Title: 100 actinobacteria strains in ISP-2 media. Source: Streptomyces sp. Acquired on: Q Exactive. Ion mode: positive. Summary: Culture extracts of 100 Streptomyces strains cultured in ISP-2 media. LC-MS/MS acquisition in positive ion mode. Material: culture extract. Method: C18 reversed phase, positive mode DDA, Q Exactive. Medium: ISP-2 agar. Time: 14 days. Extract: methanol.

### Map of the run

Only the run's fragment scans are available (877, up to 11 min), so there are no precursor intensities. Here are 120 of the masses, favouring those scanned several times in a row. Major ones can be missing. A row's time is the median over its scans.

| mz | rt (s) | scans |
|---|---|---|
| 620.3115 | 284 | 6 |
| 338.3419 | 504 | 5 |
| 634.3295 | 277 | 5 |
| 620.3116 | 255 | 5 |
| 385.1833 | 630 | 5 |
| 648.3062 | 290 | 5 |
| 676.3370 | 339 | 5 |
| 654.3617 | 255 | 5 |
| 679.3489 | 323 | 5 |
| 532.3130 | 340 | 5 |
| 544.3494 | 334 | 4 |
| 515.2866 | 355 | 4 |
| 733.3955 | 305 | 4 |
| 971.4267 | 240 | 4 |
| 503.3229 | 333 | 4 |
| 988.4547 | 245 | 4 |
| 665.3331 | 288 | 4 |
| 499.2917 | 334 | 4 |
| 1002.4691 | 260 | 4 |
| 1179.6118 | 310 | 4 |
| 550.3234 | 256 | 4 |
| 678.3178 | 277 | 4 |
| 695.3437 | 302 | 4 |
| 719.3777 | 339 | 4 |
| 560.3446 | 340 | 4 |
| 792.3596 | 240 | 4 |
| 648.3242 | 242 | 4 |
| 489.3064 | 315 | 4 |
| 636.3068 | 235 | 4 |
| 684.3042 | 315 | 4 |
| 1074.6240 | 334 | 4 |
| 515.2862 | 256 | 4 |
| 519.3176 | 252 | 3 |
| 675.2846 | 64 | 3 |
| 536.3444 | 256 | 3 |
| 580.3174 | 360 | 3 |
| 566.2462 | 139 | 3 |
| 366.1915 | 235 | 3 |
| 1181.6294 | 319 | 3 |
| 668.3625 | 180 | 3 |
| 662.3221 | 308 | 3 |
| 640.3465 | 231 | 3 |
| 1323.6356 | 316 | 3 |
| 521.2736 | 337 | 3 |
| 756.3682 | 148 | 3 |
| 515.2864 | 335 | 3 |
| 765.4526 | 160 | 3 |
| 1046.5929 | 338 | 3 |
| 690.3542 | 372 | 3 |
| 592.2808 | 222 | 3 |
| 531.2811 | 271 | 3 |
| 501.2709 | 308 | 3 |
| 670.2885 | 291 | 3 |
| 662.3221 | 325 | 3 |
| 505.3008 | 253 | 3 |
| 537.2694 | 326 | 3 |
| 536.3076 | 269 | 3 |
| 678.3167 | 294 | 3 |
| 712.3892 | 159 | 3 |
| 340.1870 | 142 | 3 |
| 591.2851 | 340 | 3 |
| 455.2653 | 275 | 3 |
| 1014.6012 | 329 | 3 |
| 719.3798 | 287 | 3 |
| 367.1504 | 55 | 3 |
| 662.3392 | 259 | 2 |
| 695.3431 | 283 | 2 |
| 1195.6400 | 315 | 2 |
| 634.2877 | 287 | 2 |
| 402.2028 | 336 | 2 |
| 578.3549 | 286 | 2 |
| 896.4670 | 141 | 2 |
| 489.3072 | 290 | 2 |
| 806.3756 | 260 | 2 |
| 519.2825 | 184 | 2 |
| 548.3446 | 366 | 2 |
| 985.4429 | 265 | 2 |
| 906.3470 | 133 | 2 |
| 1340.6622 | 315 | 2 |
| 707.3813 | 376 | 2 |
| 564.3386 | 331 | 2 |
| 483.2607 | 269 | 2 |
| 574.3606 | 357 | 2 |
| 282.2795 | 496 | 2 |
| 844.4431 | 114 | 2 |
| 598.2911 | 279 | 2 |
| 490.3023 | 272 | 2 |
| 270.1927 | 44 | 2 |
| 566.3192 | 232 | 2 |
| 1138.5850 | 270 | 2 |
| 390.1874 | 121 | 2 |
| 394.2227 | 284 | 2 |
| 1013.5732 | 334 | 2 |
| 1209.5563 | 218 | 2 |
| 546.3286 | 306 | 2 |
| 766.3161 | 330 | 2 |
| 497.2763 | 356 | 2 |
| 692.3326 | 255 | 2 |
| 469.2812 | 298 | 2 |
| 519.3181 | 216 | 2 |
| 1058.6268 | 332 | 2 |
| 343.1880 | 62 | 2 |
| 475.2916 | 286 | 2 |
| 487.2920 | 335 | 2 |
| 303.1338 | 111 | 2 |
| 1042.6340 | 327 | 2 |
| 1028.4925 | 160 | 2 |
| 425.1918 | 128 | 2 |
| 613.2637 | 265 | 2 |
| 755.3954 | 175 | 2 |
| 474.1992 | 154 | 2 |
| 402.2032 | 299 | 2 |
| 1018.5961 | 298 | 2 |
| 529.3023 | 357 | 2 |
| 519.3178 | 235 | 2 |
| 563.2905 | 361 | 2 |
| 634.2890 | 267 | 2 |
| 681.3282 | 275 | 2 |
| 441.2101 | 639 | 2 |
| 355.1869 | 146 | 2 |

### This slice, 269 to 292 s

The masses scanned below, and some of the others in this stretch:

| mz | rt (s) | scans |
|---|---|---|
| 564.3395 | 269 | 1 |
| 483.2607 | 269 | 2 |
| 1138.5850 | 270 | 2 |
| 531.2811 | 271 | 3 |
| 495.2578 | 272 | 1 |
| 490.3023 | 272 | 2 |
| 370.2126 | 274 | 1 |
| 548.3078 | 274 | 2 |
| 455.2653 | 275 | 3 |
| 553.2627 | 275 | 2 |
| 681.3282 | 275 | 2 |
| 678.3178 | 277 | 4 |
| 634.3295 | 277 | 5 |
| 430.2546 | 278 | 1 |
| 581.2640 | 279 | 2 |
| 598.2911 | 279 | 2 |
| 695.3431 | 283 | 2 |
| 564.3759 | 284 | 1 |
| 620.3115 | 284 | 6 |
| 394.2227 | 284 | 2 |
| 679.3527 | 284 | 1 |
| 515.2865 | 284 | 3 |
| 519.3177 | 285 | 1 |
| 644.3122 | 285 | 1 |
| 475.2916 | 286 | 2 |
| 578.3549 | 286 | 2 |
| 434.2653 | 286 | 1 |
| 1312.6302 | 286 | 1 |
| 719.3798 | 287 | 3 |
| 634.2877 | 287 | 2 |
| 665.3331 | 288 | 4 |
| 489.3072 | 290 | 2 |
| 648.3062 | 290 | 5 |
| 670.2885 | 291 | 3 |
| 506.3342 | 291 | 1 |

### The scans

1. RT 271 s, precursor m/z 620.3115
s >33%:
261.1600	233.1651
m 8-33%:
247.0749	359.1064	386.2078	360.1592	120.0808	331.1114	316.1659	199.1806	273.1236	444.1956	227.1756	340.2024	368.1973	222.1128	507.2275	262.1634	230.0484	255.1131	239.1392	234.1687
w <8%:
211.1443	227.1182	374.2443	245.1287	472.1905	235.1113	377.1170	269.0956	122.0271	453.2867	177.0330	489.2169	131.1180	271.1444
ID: C30H46N5O7S+; most likely C30H45N5O7S as [M+H]+. No structure assigned. (p = 0.87).
Peak formulas, by exact mass:
122.0271 C3H8NO2S+
131.1180 C6H15N2O+
199.1806 C11H23N2O+
211.1443 C11H19N2O2+
222.1128 C12H16NO3+
227.1756 C12H23N2O2+
233.1651 C14H21N2O+
239.1392 C12H19N2O3+
245.1287 C14H17N2O2+
261.1600 C15H21N2O2+
359.1064 C18H19N2O4S+
360.1592 C15H26N3O5S+
374.2443 C21H32N3O3+
377.1170 C18H21N2O5S+
444.1956 C23H30N3O4S+
472.1905 C24H30N3O5S+
489.2169 C24H33N4O5S+
507.2275 C24H35N4O6S+

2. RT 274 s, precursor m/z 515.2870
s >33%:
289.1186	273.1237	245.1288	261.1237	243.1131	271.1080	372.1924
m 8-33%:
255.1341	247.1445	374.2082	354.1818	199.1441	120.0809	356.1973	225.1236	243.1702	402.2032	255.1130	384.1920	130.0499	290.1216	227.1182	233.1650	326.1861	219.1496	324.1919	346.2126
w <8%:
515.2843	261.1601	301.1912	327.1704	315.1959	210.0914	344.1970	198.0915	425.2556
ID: C27H39N4O6+; most likely C27H38N4O6 as [M+H]+. No structure assigned. (p = 0.91). Likely class: Carboxylic acids and derivatives.
Peak formulas, by exact mass:
130.0499 C5H8NO3+
198.0915 C13H12NO+
199.1441 C10H19N2O2+
210.0914 C14H12NO+
219.1496 C13H19N2O+
225.1236 C11H17N2O3+
227.1182 C14H15N2O+
233.1650 C14H21N2O+
243.1131 C14H15N2O2+
243.1702 C12H23N2O3+
245.1288 C14H17N2O2+
247.1445 C14H19N2O2+
255.1130 C15H15N2O2+
255.1341 C12H19N2O4+
261.1237 C14H17N2O3+
261.1601 C15H21N2O2+
271.1080 C15H15N2O3+
273.1237 C15H17N2O3+
289.1186 C15H17N2O4+
301.1912 C18H25N2O2+
315.1959 C20H27O3+
324.1919 C16H26N3O4+
326.1861 C19H24N3O2+
327.1704 C19H23N2O3+
344.1970 C19H26N3O3+
346.2126 C19H28N3O3+
354.1818 C20H24N3O3+
356.1973 C20H26N3O3+
372.1924 C20H26N3O4+
374.2082 C20H28N3O4+
384.1920 C21H26N3O4+
402.2032 C21H28N3O5+
425.2556 C24H33N4O3+
515.2843 C27H39N4O6+ precursor

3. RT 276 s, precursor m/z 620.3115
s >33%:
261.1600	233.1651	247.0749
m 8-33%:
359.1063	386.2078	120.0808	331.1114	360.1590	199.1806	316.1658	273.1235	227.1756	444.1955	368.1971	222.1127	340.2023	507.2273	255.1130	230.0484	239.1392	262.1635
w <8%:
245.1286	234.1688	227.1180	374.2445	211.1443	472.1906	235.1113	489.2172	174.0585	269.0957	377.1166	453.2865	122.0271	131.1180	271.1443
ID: C30H46N5O7S+; most likely C30H45N5O7S as [M+H]+. No structure assigned. (p = 0.87).
Peak formulas, by exact mass:
122.0271 C3H8NO2S+
131.1180 C6H15N2O+
174.0585 C7H12NO2S+
199.1806 C11H23N2O+
211.1443 C11H19N2O2+
222.1127 C12H16NO3+
227.1756 C12H23N2O2+
233.1651 C14H21N2O+
239.1392 C12H19N2O3+
245.1286 C14H17N2O2+
261.1600 C15H21N2O2+
359.1063 C18H19N2O4S+
360.1590 C15H26N3O5S+
374.2445 C21H32N3O3+
377.1166 C18H21N2O5S+
444.1955 C23H30N3O4S+
472.1906 C24H30N3O5S+
489.2172 C24H33N4O5S+
507.2273 C24H35N4O6S+

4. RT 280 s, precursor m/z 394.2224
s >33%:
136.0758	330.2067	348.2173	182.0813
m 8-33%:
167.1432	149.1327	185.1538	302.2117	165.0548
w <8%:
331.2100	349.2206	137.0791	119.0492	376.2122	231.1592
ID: C21H32NO6+; most likely C21H31NO6 as [M+H]+. No structure assigned. (p = 0.97).
Peak formulas, by exact mass:
136.0758 C8H10NO+
149.1327 C11H17+
165.0548 C9H9O3+
167.1432 C11H19O+
182.0813 C9H12NO3+
185.1538 C11H21O2+
302.2117 C19H28NO2+
330.2067 C20H28NO3+
348.2173 C20H30NO4+
Candidates for C21H31NO6 [M+H]+, with the chance of each:
O=C(O)CCCCCCCCCCC(=O)NC(Cc1ccc(O)cc1)C(=O)O (in silico) (0.19)
none of these (0.81)

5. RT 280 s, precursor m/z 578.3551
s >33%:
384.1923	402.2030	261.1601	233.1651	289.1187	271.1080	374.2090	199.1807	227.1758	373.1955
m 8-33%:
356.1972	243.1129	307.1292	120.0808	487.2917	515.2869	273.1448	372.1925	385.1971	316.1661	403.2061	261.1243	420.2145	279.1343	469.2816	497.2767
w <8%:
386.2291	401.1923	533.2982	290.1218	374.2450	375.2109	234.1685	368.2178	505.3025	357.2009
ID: C29H48N5O7+; most likely C29H47N5O7 as [M+H]+. No structure assigned. (p = 0.84).
Peak formulas, by exact mass:
199.1807 C11H23N2O+
227.1758 C12H23N2O2+
233.1651 C14H21N2O+
243.1129 C14H15N2O2+
261.1243 C14H17N2O3+
261.1601 C15H21N2O2+
271.1080 C15H15N2O3+
273.1448 C12H21N2O5+
279.1343 C14H19N2O4+
289.1187 C15H17N2O4+
307.1292 C15H19N2O5+
316.1661 C17H22N3O3+
356.1972 C20H26N3O3+
368.2178 C18H30N3O5+
372.1925 C20H26N3O4+
374.2450 C21H32N3O3+
384.1923 C23H28O5+•
386.2291 C18H32N3O6+
402.2030 C21H28N3O5+
469.2816 C26H37N4O4+
487.2917 C26H39N4O5+
497.2767 C27H37N4O5+
505.3025 C26H41N4O6+
515.2869 C27H39N4O6+
533.2982 C27H41N4O7+

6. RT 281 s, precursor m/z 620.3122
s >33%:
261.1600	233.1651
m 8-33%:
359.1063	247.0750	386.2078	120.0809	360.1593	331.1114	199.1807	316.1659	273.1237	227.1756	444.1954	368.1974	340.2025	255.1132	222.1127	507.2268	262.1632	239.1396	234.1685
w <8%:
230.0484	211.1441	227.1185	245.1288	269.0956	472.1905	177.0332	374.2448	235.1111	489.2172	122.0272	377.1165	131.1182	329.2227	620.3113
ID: C30H46N5O7S+; most likely C30H45N5O7S as [M+H]+. No structure assigned. (p = 0.87).
Peak formulas, by exact mass:
122.0272 C3H8NO2S+
131.1182 C6H15N2O+
199.1807 C11H23N2O+
211.1441 C11H19N2O2+
222.1127 C12H16NO3+
227.1756 C12H23N2O2+
233.1651 C14H21N2O+
239.1396 C12H19N2O3+
245.1288 C14H17N2O2+
261.1600 C15H21N2O2+
359.1063 C18H19N2O4S+
360.1593 C15H26N3O5S+
374.2448 C21H32N3O3+
377.1165 C18H21N2O5S+
444.1954 C23H30N3O4S+
472.1905 C24H30N3O5S+
489.2172 C24H33N4O5S+
507.2268 C24H35N4O6S+
620.3113 C30H46N5O7S+ precursor

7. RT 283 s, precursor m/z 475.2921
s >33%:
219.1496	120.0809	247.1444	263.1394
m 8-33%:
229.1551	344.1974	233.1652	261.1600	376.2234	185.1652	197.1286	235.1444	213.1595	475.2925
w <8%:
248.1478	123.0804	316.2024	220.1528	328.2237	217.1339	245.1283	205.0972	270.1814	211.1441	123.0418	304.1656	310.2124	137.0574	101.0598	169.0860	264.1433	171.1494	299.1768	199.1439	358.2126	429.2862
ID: C25H39N4O5+; most likely C25H38N4O5 as [M+H]+. No structure assigned. (p = 0.96).
Peak formulas, by exact mass:
123.0804 C8H11O+
185.1652 C10H21N2O+
197.1286 C10H17N2O2+
205.0972 C11H13N2O2+
211.1441 C11H19N2O2+
213.1595 C11H21N2O2+
217.1339 C13H17N2O+
219.1496 C13H19N2O+
229.1551 C11H21N2O3+
233.1652 C14H21N2O+
235.1444 C13H19N2O2+
245.1283 C14H17N2O2+
247.1444 C14H19N2O2+
261.1600 C15H21N2O2+
263.1394 C14H19N2O3+
270.1814 C13H24N3O3+
304.1656 C16H22N3O3+
310.2124 C16H28N3O3+
316.2024 C18H26N3O2+
328.2237 C16H30N3O4+
344.1974 C19H26N3O3+
376.2234 C20H30N3O4+
475.2925 C25H39N4O5+ precursor

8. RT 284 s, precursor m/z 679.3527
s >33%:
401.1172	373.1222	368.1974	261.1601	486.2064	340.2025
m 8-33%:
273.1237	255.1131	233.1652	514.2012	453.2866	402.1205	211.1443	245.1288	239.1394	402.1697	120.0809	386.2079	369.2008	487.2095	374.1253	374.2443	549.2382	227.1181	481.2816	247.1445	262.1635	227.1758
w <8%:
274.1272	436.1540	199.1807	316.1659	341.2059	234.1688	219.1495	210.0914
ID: Ion formula probably C32H51N6O8S+. (p = 0.64).
Peak formulas, by exact mass:
199.1807 C11H23N2O+
211.1443 C11H19N2O2+
219.1495 C13H19N2O+
227.1758 C12H23N2O2+
233.1652 C14H21N2O+
239.1394 C12H19N2O3+
245.1288 C14H17N2O2+
247.1445 C14H19N2O2+
261.1601 C15H21N2O2+
374.2443 C21H32N3O3+
401.1172 C20H21N2O5S+
402.1697 C17H28N3O6S+
436.1540 C20H26N3O6S+
486.2064 C25H32N3O5S+
514.2012 C28H34O7S+•
549.2382 C26H37N4O7S+

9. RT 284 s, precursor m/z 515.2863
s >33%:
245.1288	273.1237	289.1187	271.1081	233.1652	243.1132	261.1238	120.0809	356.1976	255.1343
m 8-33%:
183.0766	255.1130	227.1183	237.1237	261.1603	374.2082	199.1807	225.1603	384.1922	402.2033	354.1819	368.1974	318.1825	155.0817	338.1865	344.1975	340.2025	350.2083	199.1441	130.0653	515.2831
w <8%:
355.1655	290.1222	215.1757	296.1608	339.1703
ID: C27H39N4O6+; most likely C27H38N4O6 as [M+H]+. No structure assigned. (p = 0.95). Likely class: Carboxylic acids and derivatives.
Peak formulas, by exact mass:
130.0653 C9H8N+
155.0817 C7H11N2O2+
183.0766 C8H11N2O3+
199.1441 C10H19N2O2+
199.1807 C11H23N2O+
215.1757 C11H23N2O2+
225.1603 C12H21N2O2+
227.1183 C14H15N2O+
233.1652 C14H21N2O+
237.1237 C12H17N2O3+
243.1132 C14H15N2O2+
245.1288 C14H17N2O2+
255.1130 C15H15N2O2+
255.1343 C12H19N2O4+
261.1238 C14H17N2O3+
261.1603 C15H21N2O2+
271.1081 C15H15N2O3+
273.1237 C15H17N2O3+
289.1187 C15H17N2O4+
296.1608 C14H22N3O4+
338.1865 C20H24N3O2+
339.1703 C20H23N2O3+
340.2025 C20H26N3O2+
344.1975 C19H26N3O3+
350.2083 C18H28N3O4+
354.1819 C20H24N3O3+
355.1655 C20H23N2O4+
356.1976 C20H26N3O3+
368.1974 C21H26N3O3+
374.2082 C20H28N3O4+
384.1922 C21H26N3O4+
402.2033 C21H28N3O5+
515.2831 C27H39N4O6+ precursor

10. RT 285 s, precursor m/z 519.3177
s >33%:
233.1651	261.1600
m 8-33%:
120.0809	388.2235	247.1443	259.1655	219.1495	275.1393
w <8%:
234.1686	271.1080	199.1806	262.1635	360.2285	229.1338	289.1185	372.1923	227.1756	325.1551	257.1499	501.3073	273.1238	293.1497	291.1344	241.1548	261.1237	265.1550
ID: C27H43N4O6+; most likely C27H42N4O6 as [M+H]+. No structure assigned. (p = 0.97).
Peak formulas, by exact mass:
199.1806 C11H23N2O+
219.1495 C13H19N2O+
229.1338 C14H17N2O+
233.1651 C14H21N2O+
247.1443 C14H19N2O2+
259.1655 C12H23N2O4+
261.1600 C15H21N2O2+
271.1080 C15H15N2O3+
275.1393 C15H19N2O3+
360.2285 C20H30N3O3+
388.2235 C21H30N3O4+

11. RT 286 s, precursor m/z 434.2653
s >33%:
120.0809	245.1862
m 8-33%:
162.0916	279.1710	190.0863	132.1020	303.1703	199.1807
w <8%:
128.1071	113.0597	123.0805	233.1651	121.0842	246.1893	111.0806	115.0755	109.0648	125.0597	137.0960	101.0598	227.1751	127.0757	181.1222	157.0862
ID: C23H36N3O5+; most likely C23H35N3O5 as [M+H]+. No structure assigned. (p = 0.97). Likely class: Polypeptides.
Peak formulas, by exact mass:
111.0806 C7H11O+
113.0597 C6H9O2+
123.0805 C8H11O+
128.1071 C7H14NO+
132.1020 C6H14NO2+
162.0916 C10H12NO+
190.0863 C11H12NO2+
199.1807 C11H23N2O+
233.1651 C14H21N2O+
245.1862 C12H25N2O3+
279.1710 C15H23N2O3+
303.1703 C17H23N2O3+

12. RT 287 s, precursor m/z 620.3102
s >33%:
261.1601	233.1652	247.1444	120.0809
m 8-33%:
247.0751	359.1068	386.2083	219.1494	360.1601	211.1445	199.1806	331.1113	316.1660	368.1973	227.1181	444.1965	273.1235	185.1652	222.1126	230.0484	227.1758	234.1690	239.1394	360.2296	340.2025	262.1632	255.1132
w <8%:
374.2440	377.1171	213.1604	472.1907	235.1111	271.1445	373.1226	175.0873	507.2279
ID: C30H46N5O7S+; most likely C30H45N5O7S as [M+H]+. No structure assigned. (p = 0.87).
Peak formulas, by exact mass:
175.0873 C10H11N2O+
185.1652 C10H21N2O+
199.1806 C11H23N2O+
211.1445 C11H19N2O2+
213.1604 C11H21N2O2+
219.1494 C13H19N2O+
222.1126 C12H16NO3+
227.1758 C12H23N2O2+
233.1652 C14H21N2O+
239.1394 C12H19N2O3+
247.1444 C14H19N2O2+
261.1601 C15H21N2O2+
359.1068 C18H19N2O4S+
373.1226 C19H21N2O4S+
374.2440 C21H32N3O3+
377.1171 C18H21N2O5S+
444.1965 C23H30N3O4S+
472.1907 C24H30N3O5S+
507.2279 C24H35N4O6S+

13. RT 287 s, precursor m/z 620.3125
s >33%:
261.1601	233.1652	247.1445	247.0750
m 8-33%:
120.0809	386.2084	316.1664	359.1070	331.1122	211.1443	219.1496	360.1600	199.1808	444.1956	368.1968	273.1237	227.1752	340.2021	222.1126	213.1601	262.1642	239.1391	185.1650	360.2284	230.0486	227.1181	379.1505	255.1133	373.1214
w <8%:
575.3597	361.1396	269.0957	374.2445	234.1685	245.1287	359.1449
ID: C30H46N5O7S+; most likely C30H45N5O7S as [M+H]+. No structure assigned. (p = 0.86).
Peak formulas, by exact mass:
185.1650 C10H21N2O+
199.1808 C11H23N2O+
211.1443 C11H19N2O2+
213.1601 C11H21N2O2+
219.1496 C13H19N2O+
222.1126 C12H16NO3+
227.1752 C12H23N2O2+
233.1652 C14H21N2O+
239.1391 C12H19N2O3+
245.1287 C14H17N2O2+
247.1445 C14H19N2O2+
261.1601 C15H21N2O2+
359.1070 C18H19N2O4S+
360.2284 C20H30N3O3+
361.1396 C18H21N2O6+
373.1214 C19H21N2O4S+
374.2445 C21H32N3O3+
379.1505 C18H23N2O7+
444.1956 C23H30N3O4S+

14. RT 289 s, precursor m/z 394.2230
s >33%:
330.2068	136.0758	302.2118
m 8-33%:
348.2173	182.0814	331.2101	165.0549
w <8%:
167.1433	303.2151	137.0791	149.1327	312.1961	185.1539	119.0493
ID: C21H32NO6+; most likely C21H31NO6 as [M+H]+. No structure assigned. (p = 0.97). Likely class: Carboxylic acids and derivatives.
Peak formulas, by exact mass:
136.0758 C8H10NO+
165.0549 C9H9O3+
167.1433 C11H19O+
182.0814 C9H12NO3+
302.2118 C19H28NO2+
330.2068 C20H28NO3+
348.2173 C20H30NO4+
Candidates for C21H31NO6 [M+H]+, with the chance of each:
O=C(O)CCCCCCCCCCC(=O)NC(Cc1ccc(O)cc1)C(=O)O (in silico) (0.19)
none of these (0.81)

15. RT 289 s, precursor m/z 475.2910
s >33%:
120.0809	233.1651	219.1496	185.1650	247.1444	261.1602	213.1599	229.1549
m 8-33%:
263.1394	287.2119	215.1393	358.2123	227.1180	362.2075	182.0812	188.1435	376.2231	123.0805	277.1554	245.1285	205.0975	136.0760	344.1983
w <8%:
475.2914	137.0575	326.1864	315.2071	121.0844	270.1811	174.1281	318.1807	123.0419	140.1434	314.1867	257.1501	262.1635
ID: C25H39N4O5+; most likely C25H38N4O5 as [M+H]+. No structure assigned. (p = 0.93).
Peak formulas, by exact mass:
123.0805 C8H11O+
136.0760 C8H10NO+
140.1434 C9H18N+
174.1281 C12H16N+
182.0812 C9H12NO3+
185.1650 C10H21N2O+
188.1435 C13H18N+
205.0975 C11H13N2O2+
213.1599 C11H21N2O2+
215.1393 C10H19N2O3+
219.1496 C13H19N2O+
227.1180 C14H15N2O+
229.1549 C11H21N2O3+
233.1651 C14H21N2O+
245.1285 C14H17N2O2+
247.1444 C14H19N2O2+
257.1501 C12H21N2O4+
261.1602 C15H21N2O2+
263.1394 C14H19N2O3+
270.1811 C13H24N3O3+
277.1554 C15H21N2O3+
287.2119 C18H27N2O+
314.1867 C18H24N3O2+
315.2071 C19H27N2O2+
318.1807 C17H24N3O3+
326.1864 C19H24N3O2+
358.2123 C20H28N3O3+
362.2075 C19H28N3O4+
376.2231 C20H30N3O4+
475.2914 C25H39N4O5+ precursor

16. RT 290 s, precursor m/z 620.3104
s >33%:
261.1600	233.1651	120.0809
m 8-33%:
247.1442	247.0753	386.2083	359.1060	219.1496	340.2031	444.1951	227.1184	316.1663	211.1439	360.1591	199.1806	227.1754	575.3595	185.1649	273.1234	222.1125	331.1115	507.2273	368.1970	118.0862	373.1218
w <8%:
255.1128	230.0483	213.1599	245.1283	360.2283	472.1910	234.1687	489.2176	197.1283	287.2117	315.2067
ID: C30H46N5O7S+; most likely C30H45N5O7S as [M+H]+. No structure assigned. (p = 0.86).
Peak formulas, by exact mass:
118.0862 C5H12NO2+
185.1649 C10H21N2O+
197.1283 C10H17N2O2+
199.1806 C11H23N2O+
211.1439 C11H19N2O2+
213.1599 C11H21N2O2+
219.1496 C13H19N2O+
222.1125 C12H16NO3+
227.1754 C12H23N2O2+
233.1651 C14H21N2O+
245.1283 C14H17N2O2+
247.1442 C14H19N2O2+
261.1600 C15H21N2O2+
287.2117 C18H27N2O+
315.2067 C19H27N2O2+
359.1060 C18H19N2O4S+
360.1591 C15H26N3O5S+
360.2283 C20H30N3O3+
373.1218 C19H21N2O4S+
444.1951 C23H30N3O4S+
472.1910 C24H30N3O5S+
489.2176 C24H33N4O5S+
507.2273 C24H35N4O6S+

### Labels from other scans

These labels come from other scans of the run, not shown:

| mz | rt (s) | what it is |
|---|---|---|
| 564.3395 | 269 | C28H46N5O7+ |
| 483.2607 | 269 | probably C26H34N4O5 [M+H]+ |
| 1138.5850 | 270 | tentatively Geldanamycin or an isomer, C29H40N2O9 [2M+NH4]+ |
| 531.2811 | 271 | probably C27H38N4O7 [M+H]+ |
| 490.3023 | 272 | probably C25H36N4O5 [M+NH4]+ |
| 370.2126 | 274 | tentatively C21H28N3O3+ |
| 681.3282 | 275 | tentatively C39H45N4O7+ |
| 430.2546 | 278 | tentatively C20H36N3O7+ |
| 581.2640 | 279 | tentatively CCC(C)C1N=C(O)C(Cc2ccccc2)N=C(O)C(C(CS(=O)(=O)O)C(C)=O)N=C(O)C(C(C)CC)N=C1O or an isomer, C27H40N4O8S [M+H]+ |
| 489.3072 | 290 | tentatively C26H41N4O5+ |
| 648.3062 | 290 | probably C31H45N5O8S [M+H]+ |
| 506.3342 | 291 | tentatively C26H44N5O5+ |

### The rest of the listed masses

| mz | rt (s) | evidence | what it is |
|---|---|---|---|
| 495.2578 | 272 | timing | probably [M+Na]+ of the molecule that gives 490.3023 (C25H36N4O5) |
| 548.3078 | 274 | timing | probably [M+NH4]+ of the molecule that gives 531.2811 (C27H38N4O7) |
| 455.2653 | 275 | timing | probably [M+H-H2O]+ of the molecule that gives 490.3023 (C25H36N4O5) |
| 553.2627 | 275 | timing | probably [M+Na]+ of the molecule that gives 531.2811 (C27H38N4O7) |
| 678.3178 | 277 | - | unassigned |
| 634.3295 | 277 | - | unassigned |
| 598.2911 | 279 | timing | probably [M+NH4]+ of the molecule that gives 581.2640 (C27H40N4O8S) |
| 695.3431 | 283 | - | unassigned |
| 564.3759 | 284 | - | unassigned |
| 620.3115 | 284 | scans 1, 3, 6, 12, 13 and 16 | probably C30H45N5O7S [M+H]+ |
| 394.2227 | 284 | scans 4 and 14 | probably C21H31NO6 [M+H]+ |
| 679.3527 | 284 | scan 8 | tentatively C32H51N6O8S+ |
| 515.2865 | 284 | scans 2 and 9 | probably C27H38N4O6 [M+H]+ |
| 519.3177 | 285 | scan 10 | probably C27H42N4O6 [M+H]+ |
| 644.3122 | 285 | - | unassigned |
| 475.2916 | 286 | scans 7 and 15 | probably C25H38N4O5 [M+H]+ |
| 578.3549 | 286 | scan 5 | probably C29H47N5O7 [M+H]+ |
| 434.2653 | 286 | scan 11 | probably C23H35N3O5 [M+H]+ |
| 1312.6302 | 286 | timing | probably [2M+NH4]+ of the molecule that gives 648.3062 (C31H45N5O8S) |
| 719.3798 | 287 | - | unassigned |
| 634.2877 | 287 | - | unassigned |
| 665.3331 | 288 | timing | probably [M+NH4]+ of the molecule that gives 648.3062 (C31H45N5O8S) |
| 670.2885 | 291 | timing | probably [M+Na]+ of the molecule that gives 648.3062 (C31H45N5O8S) |

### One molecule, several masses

- At 271 s, 3 masses probably come from one molecule, C27H38N4O7: 531.2811 [M+H]+, 553.2627 [M+Na]+ and 548.3078 [M+NH4]+.
- At 272 s, 3 masses probably come from one molecule, C25H36N4O5: 490.3023 [M+NH4]+, 495.2578 [M+Na]+ and 455.2653 [M+H-H2O]+.
- At 279 s, 2 masses probably come from one molecule, tentatively CCC(C)C1N=C(O)C(Cc2ccccc2)N=C(O)C(C(CS(=O)(=O)O)C(C)=O)N=C(O)C(C(C)CC)N=C1O or an isomer (C27H40N4O8S): 581.2640 [M+H]+ and 598.2911 [M+NH4]+.
- At 290 s, 4 masses probably come from one molecule, C31H45N5O8S: 648.3062 [M+H]+, 670.2885 [M+Na]+, 665.3331 [M+NH4]+ and 1312.6302 [2M+NH4]+.